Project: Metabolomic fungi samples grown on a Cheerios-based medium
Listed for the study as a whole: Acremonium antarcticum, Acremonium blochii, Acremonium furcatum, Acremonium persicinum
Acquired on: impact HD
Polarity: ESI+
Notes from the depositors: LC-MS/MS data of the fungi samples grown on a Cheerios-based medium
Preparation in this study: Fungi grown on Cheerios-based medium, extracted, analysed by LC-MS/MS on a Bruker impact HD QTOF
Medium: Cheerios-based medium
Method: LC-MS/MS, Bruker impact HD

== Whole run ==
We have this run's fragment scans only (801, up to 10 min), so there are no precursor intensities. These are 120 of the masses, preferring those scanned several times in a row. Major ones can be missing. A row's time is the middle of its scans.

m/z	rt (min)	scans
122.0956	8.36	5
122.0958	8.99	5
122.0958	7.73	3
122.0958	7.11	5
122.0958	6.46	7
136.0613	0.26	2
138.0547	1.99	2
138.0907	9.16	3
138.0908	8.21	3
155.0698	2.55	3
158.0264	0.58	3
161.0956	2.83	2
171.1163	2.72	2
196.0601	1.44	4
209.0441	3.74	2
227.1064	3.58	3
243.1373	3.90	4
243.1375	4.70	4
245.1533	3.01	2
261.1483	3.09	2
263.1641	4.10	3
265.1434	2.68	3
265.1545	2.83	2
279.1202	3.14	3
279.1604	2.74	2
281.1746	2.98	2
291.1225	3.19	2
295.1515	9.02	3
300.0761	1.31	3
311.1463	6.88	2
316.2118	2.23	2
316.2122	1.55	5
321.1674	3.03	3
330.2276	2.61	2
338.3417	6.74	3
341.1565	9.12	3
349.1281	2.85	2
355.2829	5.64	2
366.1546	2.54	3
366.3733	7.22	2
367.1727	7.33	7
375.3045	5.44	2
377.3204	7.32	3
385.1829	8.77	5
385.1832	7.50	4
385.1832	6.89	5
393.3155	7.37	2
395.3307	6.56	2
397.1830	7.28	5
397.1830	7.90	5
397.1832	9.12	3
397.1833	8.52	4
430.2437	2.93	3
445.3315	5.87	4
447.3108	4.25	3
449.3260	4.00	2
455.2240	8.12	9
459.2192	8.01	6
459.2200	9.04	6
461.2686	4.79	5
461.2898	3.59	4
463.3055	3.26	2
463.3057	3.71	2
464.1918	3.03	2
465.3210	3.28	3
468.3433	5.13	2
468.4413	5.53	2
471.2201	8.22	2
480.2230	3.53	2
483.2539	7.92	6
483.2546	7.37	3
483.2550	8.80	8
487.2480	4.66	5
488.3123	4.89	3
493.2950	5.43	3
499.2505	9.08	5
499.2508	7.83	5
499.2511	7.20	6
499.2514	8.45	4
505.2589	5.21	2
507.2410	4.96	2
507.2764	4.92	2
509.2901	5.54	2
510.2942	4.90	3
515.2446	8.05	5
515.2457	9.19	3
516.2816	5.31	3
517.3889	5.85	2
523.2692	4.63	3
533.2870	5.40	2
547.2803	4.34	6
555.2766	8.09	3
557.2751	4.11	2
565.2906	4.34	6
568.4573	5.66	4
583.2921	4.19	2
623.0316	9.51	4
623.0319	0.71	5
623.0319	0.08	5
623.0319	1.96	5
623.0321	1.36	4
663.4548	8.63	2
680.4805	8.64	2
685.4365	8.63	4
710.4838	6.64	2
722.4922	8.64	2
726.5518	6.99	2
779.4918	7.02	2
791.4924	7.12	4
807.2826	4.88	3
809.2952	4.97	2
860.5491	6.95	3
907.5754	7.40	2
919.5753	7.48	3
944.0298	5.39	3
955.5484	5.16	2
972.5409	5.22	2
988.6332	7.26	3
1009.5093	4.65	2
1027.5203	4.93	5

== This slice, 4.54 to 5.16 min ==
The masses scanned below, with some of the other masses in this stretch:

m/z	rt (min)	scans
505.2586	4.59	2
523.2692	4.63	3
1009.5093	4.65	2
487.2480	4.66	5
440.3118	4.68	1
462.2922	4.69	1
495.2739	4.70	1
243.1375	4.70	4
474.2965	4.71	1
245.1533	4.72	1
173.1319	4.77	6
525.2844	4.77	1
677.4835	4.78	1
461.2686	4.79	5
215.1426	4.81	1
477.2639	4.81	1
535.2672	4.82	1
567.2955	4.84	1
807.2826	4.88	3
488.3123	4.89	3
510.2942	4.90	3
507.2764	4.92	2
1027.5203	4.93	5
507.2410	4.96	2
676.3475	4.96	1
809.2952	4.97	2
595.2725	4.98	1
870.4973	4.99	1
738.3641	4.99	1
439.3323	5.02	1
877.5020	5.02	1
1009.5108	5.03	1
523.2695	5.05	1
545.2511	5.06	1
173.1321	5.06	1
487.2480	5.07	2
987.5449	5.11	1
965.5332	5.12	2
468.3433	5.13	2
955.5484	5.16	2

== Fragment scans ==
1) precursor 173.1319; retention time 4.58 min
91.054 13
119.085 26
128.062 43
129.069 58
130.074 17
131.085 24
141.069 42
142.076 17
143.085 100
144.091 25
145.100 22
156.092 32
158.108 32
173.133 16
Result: Composition C13H17+; not identified further.
Fragment ions: m/z 145.100 C11H13+ (loss of C2H4); m/z 143.085 C11H11+ (loss of C2H6); m/z 131.085 C10H11+ (loss of C3H6); m/z 129.069 C10H9+ (loss of C3H8); m/z 119.085 C9H11+ (loss of C4H6); m/z 91.054 C7H7+ (loss of C6H10)

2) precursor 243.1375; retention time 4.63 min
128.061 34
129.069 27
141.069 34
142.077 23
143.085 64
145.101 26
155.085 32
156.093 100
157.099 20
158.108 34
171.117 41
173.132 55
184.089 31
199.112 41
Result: Best ion formula, uncertain: C16H19O2+.
Fragment ions: m/z 199.112 C14H15O+ (loss of C2H4O); m/z 171.117 C13H15+ (loss of C3H4O2); m/z 155.085 C12H11+ (loss of C4H8O2); m/z 145.101 C11H13+ (loss of C5H6O2); m/z 143.085 C11H11+; m/z 141.069 C11H9+; m/z 129.069 C10H9+

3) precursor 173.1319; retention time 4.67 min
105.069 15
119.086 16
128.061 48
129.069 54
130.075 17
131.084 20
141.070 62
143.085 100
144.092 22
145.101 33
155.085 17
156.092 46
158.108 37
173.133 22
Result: Composition C13H17+; not identified further.
Fragment ions: m/z 145.101 C11H13+ (loss of C2H4); m/z 143.085 C11H11+ (loss of C2H6); m/z 131.084 C10H11+ (loss of C3H6); m/z 129.069 C10H9+ (loss of C3H8); m/z 119.086 C9H11+ (loss of C4H6); m/z 105.069 C8H9+ (loss of C5H8)

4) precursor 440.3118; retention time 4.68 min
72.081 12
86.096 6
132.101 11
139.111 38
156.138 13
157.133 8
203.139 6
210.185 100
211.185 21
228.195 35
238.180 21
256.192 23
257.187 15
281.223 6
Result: Likely formula C23H41N3O5 ([M+H]+, ion C23H42N3O5+).
Possible structures for C23H41N3O5 [M+H]+ (probability): Beauveriolide VI, CCCCC(C)C1CC(=O)NC(C(C)C)C(=O)NC(C)C(=O)NC(CC(C)C)C(=O)O1: 0.19; Beauveriolide V, CCCCC(C)C1CC(=O)NC(C(C)C)C(=O)NC(C)C(=O)NC(C(C)CC)C(=O)O1: 0.13; none of these: 0.68
Fragment ions: m/z 281.223 C16H29N2O2+; m/z 257.187 C13H25N2O3+; m/z 256.192 C14H26NO3+; m/z 238.180 C14H24NO2+; m/z 228.195 C13H26NO2+; m/z 210.185 C13H24NO+; m/z 203.139 C9H19N2O3+; m/z 157.133 C8H17N2O+; m/z 156.138 C9H18NO+; m/z 139.111 C9H15O+; m/z 132.101 C6H14NO2+; m/z 86.096 C5H12N+; m/z 72.081 C4H10N+

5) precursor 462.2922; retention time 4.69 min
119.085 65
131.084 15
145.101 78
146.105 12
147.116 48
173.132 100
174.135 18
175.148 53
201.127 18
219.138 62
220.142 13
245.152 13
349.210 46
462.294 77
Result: Elutes with scan 4, and together they fit one molecule, C23H41N3O5, as [M+H]+ there and [M+Na]+ here. That would make the ion C23H41N3NaO5+.
Fragment ions: m/z 462.294 C23H41N3NaO5+ precursor; m/z 219.138 C14H19O2+; m/z 201.127 C14H17O+; m/z 175.148 C13H19+; m/z 147.116 C11H15+; m/z 145.101 C11H13+; m/z 131.084 C10H11+; m/z 119.085 C9H11+

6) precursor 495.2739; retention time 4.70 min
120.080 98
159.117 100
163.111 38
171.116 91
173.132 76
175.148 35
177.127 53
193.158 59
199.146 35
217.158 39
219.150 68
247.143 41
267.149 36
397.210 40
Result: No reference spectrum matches. No confident formula. By mass alone: 171.116 C13H15+, 159.117 C12H15+.

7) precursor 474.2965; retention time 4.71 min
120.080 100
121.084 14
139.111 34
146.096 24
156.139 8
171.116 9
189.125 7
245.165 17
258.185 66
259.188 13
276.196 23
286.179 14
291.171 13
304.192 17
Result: Tentatively Beauveriolide VII, CCCCC(C)C1CC(=O)NC(Cc2ccccc2)C(=O)NC(C)C(=O)NC(C(C)C)C(=O)O1 or a related isomer (C26H39N3O5, [M+H]+). Likely class: Peptidomimetics.
Fragment ions: m/z 304.192 C18H26NO3+; m/z 291.171 C16H23N2O3+; m/z 286.179 C18H24NO2+; m/z 276.196 C17H26NO2+; m/z 258.185 C17H24NO+; m/z 245.165 C15H21N2O+; m/z 171.116 C13H15+; m/z 156.139 C9H18NO+; m/z 146.096 C10H12N+; m/z 139.111 C9H15O+; m/z 120.080 C8H10N+

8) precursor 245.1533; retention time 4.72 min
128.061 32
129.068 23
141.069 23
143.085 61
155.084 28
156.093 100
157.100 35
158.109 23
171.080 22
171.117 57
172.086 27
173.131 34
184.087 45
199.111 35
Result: Composition C16H21O2+; not identified further. Likely class: Indanes.
Fragment ions: m/z 199.111 C14H15O+ (loss of C2H6O); m/z 171.117 C13H15+ (loss of C3H6O2); m/z 171.080 C12H11O+ (loss of C4H10O); m/z 157.100 C12H13+ (loss of C4H8O2); m/z 155.084 C12H11+ (loss of C4H10O2); m/z 143.085 C11H11+; m/z 141.069 C11H9+; m/z 129.068 C10H9+

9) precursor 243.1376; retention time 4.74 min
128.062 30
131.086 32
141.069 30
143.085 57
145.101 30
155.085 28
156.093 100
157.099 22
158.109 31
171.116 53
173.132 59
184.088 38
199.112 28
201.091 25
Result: Best ion formula, uncertain: C16H19O2+.
Fragment ions: m/z 201.091 C13H13O2+ (loss of C3H6); m/z 199.112 C14H15O+ (loss of C2H4O); m/z 171.116 C13H15+ (loss of C3H4O2); m/z 155.085 C12H11+ (loss of C4H8O2); m/z 145.101 C11H13+ (loss of C5H6O2); m/z 143.085 C11H11+; m/z 141.069 C11H9+; m/z 131.086 C10H11+

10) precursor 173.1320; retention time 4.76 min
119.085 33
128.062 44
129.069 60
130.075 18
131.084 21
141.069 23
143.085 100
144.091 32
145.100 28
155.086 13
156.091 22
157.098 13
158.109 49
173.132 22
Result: Composition C13H17+; not identified further.
Fragment ions: m/z 145.100 C11H13+ (loss of C2H4); m/z 143.085 C11H11+ (loss of C2H6); m/z 131.084 C10H11+ (loss of C3H6); m/z 129.069 C10H9+ (loss of C3H8); m/z 119.085 C9H11+ (loss of C4H6)

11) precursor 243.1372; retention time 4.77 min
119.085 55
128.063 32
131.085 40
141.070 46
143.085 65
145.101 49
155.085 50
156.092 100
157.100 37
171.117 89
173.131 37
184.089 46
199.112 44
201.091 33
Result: Best ion formula, uncertain: C16H19O2+.
Fragment ions: m/z 201.091 C13H13O2+ (loss of C3H6); m/z 199.112 C14H15O+ (loss of C2H4O); m/z 171.117 C13H15+ (loss of C3H4O2); m/z 157.100 C12H13+ (loss of C4H6O2); m/z 155.085 C12H11+ (loss of C4H8O2); m/z 145.101 C11H13+ (loss of C5H6O2); m/z 143.085 C11H11+; m/z 141.070 C11H9+; m/z 131.085 C10H11+; m/z 119.085 C9H11+

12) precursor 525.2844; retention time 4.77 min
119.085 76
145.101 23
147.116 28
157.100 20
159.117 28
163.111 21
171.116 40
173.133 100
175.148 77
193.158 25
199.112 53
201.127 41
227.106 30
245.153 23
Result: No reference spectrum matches. Formula candidates: C31H41O7+ 0.28. By mass alone: 171.116 C13H15+, 159.117 C12H15+, 157.100 C12H13+, 145.101 C11H13+, 119.085 C9H11+.

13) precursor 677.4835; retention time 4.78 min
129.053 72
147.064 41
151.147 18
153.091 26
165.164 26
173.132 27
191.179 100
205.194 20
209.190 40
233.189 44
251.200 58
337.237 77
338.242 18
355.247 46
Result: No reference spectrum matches. Formula candidates: C36H69O11+ 0.27. By mass alone: 165.164 C12H21+.

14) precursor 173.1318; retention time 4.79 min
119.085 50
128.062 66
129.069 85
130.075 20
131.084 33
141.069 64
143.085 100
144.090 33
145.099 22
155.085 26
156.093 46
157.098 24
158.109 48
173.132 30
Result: Composition C13H17+; not identified further.
Fragment ions: m/z 143.085 C11H11+ (loss of C2H6); m/z 131.084 C10H11+ (loss of C3H6); m/z 129.069 C10H9+ (loss of C3H8); m/z 119.085 C9H11+ (loss of C4H6)

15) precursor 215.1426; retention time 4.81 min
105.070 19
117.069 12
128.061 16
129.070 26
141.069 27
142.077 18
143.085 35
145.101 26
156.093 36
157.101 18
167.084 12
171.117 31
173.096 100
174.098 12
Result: Composition C15H19O+; not identified further.
Fragment ions: m/z 173.096 C12H13O+ (loss of C3H6); m/z 171.117 C13H15+ (loss of C2H4O); m/z 157.101 C12H13+ (loss of C3H6O); m/z 145.101 C11H13+ (loss of C4H6O); m/z 143.085 C11H11+ (loss of C4H8O); m/z 141.069 C11H9+ (loss of C4H10O); m/z 129.070 C10H9+ (loss of C5H10O); m/z 117.069 C9H9+ (loss of C6H10O); m/z 105.070 C8H9+

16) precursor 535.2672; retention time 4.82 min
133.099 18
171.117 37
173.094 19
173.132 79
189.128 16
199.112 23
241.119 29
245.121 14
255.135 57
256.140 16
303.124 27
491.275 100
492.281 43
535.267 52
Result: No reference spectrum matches. No confident formula. Mass differences fit CO2 to 491.275. By mass alone: 171.117 C13H15+.

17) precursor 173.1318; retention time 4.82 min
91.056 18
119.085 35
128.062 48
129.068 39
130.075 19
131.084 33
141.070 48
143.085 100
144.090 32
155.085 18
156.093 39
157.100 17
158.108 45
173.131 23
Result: Composition C13H17+; not identified further.
Fragment ions: m/z 157.100 C12H13+ (loss of CH4); m/z 143.085 C11H11+ (loss of C2H6); m/z 131.084 C10H11+ (loss of C3H6); m/z 129.068 C10H9+ (loss of C3H8); m/z 119.085 C9H11+ (loss of C4H6)

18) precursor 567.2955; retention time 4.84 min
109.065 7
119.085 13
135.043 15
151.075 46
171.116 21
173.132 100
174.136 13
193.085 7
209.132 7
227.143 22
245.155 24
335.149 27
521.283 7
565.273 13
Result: Best ion formula, uncertain: C33H43O8+.
Fragment ions: m/z 335.149 C18H23O6+; m/z 245.155 C16H21O2+; m/z 227.143 C16H19O+; m/z 209.132 C16H17+; m/z 193.085 C11H13O3+; m/z 171.116 C13H15+; m/z 151.075 C9H11O2+; m/z 135.043 C8H7O2+; m/z 119.085 C9H11+; m/z 109.065 C7H9O+

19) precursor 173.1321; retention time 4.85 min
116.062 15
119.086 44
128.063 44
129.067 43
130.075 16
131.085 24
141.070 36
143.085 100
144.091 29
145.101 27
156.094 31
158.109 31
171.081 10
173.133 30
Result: Composition C13H17+; not identified further.
Fragment ions: m/z 145.101 C11H13+ (loss of C2H4); m/z 143.085 C11H11+ (loss of C2H6); m/z 131.085 C10H11+ (loss of C3H6); m/z 119.086 C9H11+ (loss of C4H6)

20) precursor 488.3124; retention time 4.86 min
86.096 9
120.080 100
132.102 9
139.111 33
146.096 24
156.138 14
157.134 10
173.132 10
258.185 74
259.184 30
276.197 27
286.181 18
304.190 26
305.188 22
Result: Tentatively Beauveriolide III, CCCCC(C)C1CC(O)=NC(Cc2ccccc2)C(O)=NC(C)C(O)=NC(C(C)CC)C(=O)O1 or a related isomer (C27H41N3O5, [M+H]+).
Possible structures for C27H41N3O5 [M+H]+ (probability): Beauveriolide III, CCCCC(C)C1CC(O)=NC(Cc2ccccc2)C(O)=NC(C)C(O)=NC(C(C)CC)C(=O)O1: 0.23; Beauverolide I, CCCCC(C)C1CC(=O)NC(Cc2ccccc2)C(=O)NC(C)C(=O)NC(CC(C)C)C(=O)O1: 0.13; none of these: 0.64
Fragment ions: m/z 304.190 C18H26NO3+; m/z 286.181 C18H24NO2+; m/z 276.197 C17H26NO2+; m/z 258.185 C17H24NO+; m/z 157.134 C8H17N2O+; m/z 156.138 C9H18NO+; m/z 146.096 C10H12N+; m/z 139.111 C9H15O+; m/z 132.102 C6H14NO2+; m/z 120.080 C8H10N+; m/z 86.096 C5H12N+

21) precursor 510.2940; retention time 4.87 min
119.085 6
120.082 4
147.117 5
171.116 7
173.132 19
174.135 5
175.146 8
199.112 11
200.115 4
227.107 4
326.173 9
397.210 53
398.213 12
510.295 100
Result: Appears at about the same time as scan 20, and the two masses fit one molecule, C27H41N3O5, as [M+H]+ there and [M+Na]+ here. That would make the ion C27H41N3NaO5+.
Fragment ions: m/z 510.295 C27H41N3NaO5+ precursor; m/z 227.107 C15H15O2+; m/z 199.112 C14H15O+; m/z 171.116 C13H15+; m/z 147.117 C11H15+; m/z 120.082 C8H10N+; m/z 119.085 C9H11+

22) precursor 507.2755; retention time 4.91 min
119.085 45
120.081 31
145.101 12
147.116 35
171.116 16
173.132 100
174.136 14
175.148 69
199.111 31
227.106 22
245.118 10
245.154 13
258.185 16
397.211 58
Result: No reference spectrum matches. No confident formula. By mass alone: 171.116 C13H15+, 145.101 C11H13+, 120.081 C8H10N+, 119.085 C9H11+. Commonly read as 120.081 (phenylalanine immonium), though other structures fit.

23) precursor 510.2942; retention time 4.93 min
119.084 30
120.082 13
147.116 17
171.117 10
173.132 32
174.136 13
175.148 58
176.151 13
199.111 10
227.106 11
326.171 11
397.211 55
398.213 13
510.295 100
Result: Appears at about the same time as scan 20, and the two masses fit one molecule, C27H41N3O5, as [M+H]+ there and [M+Na]+ here. So this ion is probably C27H41N3NaO5+.
Fragment ions: m/z 510.295 C27H41N3NaO5+ precursor; m/z 227.106 C15H15O2+; m/z 199.111 C14H15O+; m/z 175.148 C13H19+; m/z 171.117 C13H15+; m/z 147.116 C11H15+; m/z 120.082 C8H10N+; m/z 119.084 C9H11+

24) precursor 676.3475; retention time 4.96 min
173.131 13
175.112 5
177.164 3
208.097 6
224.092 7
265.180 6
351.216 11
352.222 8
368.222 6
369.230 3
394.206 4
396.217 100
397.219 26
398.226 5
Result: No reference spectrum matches. Formula candidates: C39H50NO9+ 0.11.

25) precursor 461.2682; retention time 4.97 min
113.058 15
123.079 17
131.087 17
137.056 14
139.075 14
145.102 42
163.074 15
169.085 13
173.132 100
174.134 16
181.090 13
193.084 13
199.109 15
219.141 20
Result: Best ion formula, uncertain: C30H37O4+. A better scan would help confirm this.
Fragment ions: m/z 193.084 C11H13O3+; m/z 169.085 C9H13O3+; m/z 163.074 C10H11O2+; m/z 145.102 C11H13+; m/z 139.075 C8H11O2+; m/z 113.058 C6H9O2+

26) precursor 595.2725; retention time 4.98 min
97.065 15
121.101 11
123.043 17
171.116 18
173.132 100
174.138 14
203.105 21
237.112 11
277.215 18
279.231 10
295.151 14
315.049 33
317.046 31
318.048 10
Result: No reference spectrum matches. Formula candidates: C28H44NaO12+ 0.12. By mass alone: 121.101 C9H13+.

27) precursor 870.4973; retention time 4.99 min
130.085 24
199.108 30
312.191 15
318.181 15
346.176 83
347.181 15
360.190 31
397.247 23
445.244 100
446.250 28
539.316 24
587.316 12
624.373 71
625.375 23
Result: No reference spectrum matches. No confident formula.

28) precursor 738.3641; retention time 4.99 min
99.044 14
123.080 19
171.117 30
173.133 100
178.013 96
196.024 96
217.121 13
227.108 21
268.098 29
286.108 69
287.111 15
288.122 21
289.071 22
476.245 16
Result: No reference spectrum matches. No confident formula. By mass alone: 171.117 C13H15+.

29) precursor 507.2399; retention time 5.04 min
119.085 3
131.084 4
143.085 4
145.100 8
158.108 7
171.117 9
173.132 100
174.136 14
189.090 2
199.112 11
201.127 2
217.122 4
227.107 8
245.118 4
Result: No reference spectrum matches. No confident formula. By mass alone: 171.117 C13H15+.

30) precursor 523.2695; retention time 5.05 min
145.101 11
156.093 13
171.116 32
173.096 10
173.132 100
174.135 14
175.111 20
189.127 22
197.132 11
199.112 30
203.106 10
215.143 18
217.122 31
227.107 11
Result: Composition C31H39O7+; not identified further. Another ion of the same compound would help confirm this.
Fragment ions: m/z 227.107 C15H15O2+; m/z 217.122 C14H17O2+; m/z 215.143 C15H19O+; m/z 203.106 C13H15O2+; m/z 199.112 C14H15O+; m/z 197.132 C15H17+; m/z 189.127 C13H17O+; m/z 175.111 C12H15O+; m/z 173.096 C12H13O+; m/z 171.116 C13H15+; m/z 145.101 C11H13+

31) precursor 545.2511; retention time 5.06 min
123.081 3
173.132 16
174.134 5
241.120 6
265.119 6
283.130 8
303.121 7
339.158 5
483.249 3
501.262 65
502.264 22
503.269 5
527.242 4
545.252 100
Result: Likely formula C31H38O7 ([M+Na]+, ion C31H38NaO7+).
Possible structures for C31H38O7 [M+Na]+ (probability): Calbistrin E, CC(C=CC=C(C)C(O)C(C)C(=O)OC1CC(C)C=C2C=CC3(C)OC=CC(=O)C3(C)C21)=CC=CC(=O)O: 0.45; none of these: 0.55
Fragment ions: m/z 545.252 C31H38NaO7+ precursor; m/z 527.242 C31H36NaO6+ (loss of H2O); m/z 501.262 C30H38NaO5+ (loss of CO2); m/z 483.249 C30H36NaO4+ (loss of CH2O3); m/z 283.130 C16H20NaO3+; m/z 265.119 C16H18NaO2+; m/z 241.120 C14H18NaO2+

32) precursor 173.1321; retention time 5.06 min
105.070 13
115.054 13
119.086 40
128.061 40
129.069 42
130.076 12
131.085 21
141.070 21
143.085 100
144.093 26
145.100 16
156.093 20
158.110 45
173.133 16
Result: Composition C13H17+; not identified further.
Fragment ions: m/z 145.100 C11H13+ (loss of C2H4); m/z 143.085 C11H11+ (loss of C2H6); m/z 131.085 C10H11+ (loss of C3H6); m/z 129.069 C10H9+ (loss of C3H8); m/z 119.086 C9H11+ (loss of C4H6); m/z 115.054 C9H7+ (loss of C4H10); m/z 105.070 C8H9+ (loss of C5H8)

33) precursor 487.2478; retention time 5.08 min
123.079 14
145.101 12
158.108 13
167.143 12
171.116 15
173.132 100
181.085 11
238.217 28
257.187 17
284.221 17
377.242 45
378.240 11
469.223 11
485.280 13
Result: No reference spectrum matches. No confident formula. By mass alone: 171.116 C13H15+, 145.101 C11H13+.

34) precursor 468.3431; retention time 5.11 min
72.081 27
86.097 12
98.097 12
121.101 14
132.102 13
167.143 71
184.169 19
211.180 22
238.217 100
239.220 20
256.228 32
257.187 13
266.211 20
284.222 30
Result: Best ion formula, uncertain: C25H46N3O5+.
Possible structures for C25H45N3O5 [M+H]+ (probability): Beauveriolide VIII, CCCCCCC(C)C1CC(=O)NC(C(C)C)C(=O)NC(C)C(=O)NC(C(C)CC)C(=O)O1: 0.10; Beauverolide P, CCCCCCC(C)C1CC(=O)NC(C(C)C)C(=O)NC(C)C(=O)NC(CC(C)C)C(=O)O1: 0.09; none of these: 0.81
Fragment ions: m/z 284.222 C16H30NO3+; m/z 266.211 C16H28NO2+; m/z 257.187 C13H25N2O3+; m/z 256.228 C15H30NO2+; m/z 238.217 C15H28NO+; m/z 211.180 C12H23N2O+; m/z 184.169 C11H22NO+; m/z 167.143 C11H19O+; m/z 132.102 C6H14NO2+; m/z 121.101 C9H13+; m/z 98.097 C6H12N+; m/z 86.097 C5H12N+; m/z 72.081 C4H10N+

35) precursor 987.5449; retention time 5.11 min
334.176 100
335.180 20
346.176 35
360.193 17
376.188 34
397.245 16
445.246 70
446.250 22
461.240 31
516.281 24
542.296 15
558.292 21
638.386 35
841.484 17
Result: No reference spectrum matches. No confident formula. Mass differences fit C6H10O4 to 841.484.

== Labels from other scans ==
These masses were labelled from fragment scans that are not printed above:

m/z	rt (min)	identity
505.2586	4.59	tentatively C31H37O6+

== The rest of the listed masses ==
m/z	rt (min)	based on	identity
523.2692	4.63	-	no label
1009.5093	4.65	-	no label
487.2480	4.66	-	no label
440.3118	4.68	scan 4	probably C23H41N3O5 [M+H]+
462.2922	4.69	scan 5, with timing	probably [M+Na]+ of the molecule that gives 440.3118 (C23H41N3O5)
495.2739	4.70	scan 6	no label
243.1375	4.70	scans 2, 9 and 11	tentatively C16H19O2+
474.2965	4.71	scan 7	tentatively Beauveriolide VII or an isomer, C26H39N3O5 [M+H]+
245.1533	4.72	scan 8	C16H21O2+
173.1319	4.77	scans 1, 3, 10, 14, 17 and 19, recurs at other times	C13H17+ (perhaps background, or a peak's tail)
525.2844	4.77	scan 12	no label
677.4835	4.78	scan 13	no label
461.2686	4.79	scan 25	tentatively C30H37O4+
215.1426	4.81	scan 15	C15H19O+
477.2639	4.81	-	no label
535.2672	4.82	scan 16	no label
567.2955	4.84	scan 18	tentatively C33H43O8+
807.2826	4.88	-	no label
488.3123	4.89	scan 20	tentatively Beauveriolide III or an isomer, C27H41N3O5 [M+H]+
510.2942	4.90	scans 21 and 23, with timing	probably [M+Na]+ of the molecule that gives 488.3123 (tentatively Beauveriolide III or an isomer)
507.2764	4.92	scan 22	no label
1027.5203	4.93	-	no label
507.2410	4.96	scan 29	no label
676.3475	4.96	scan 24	no label
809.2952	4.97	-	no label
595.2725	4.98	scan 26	no label
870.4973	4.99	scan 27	no label
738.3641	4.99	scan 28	no label
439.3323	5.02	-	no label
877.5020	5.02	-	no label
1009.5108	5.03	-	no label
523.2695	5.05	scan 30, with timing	probably [M+H]+ of the molecule that gives 545.2511 (C31H38O7)
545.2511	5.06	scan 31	probably C31H38O7 [M+Na]+
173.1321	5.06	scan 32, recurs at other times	C13H17+ (perhaps background, or a peak's tail)
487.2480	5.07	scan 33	no label
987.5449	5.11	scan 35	no label
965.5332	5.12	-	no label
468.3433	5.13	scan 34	tentatively C25H46N3O5+
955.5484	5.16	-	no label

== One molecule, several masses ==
- At 4.68 min, 2 masses probably come from one molecule, C23H41N3O5: 440.3118 [M+H]+ and 462.2922 [M+Na]+.
- At 4.89 min, 2 masses probably come from one molecule, tentatively Beauveriolide III or an isomer (C27H41N3O5): 488.3123 [M+H]+ and 510.2942 [M+Na]+.
- At 5.06 min, 2 masses probably come from one molecule, C31H38O7: 545.2511 [M+Na]+ and 523.2695 [M+H]+.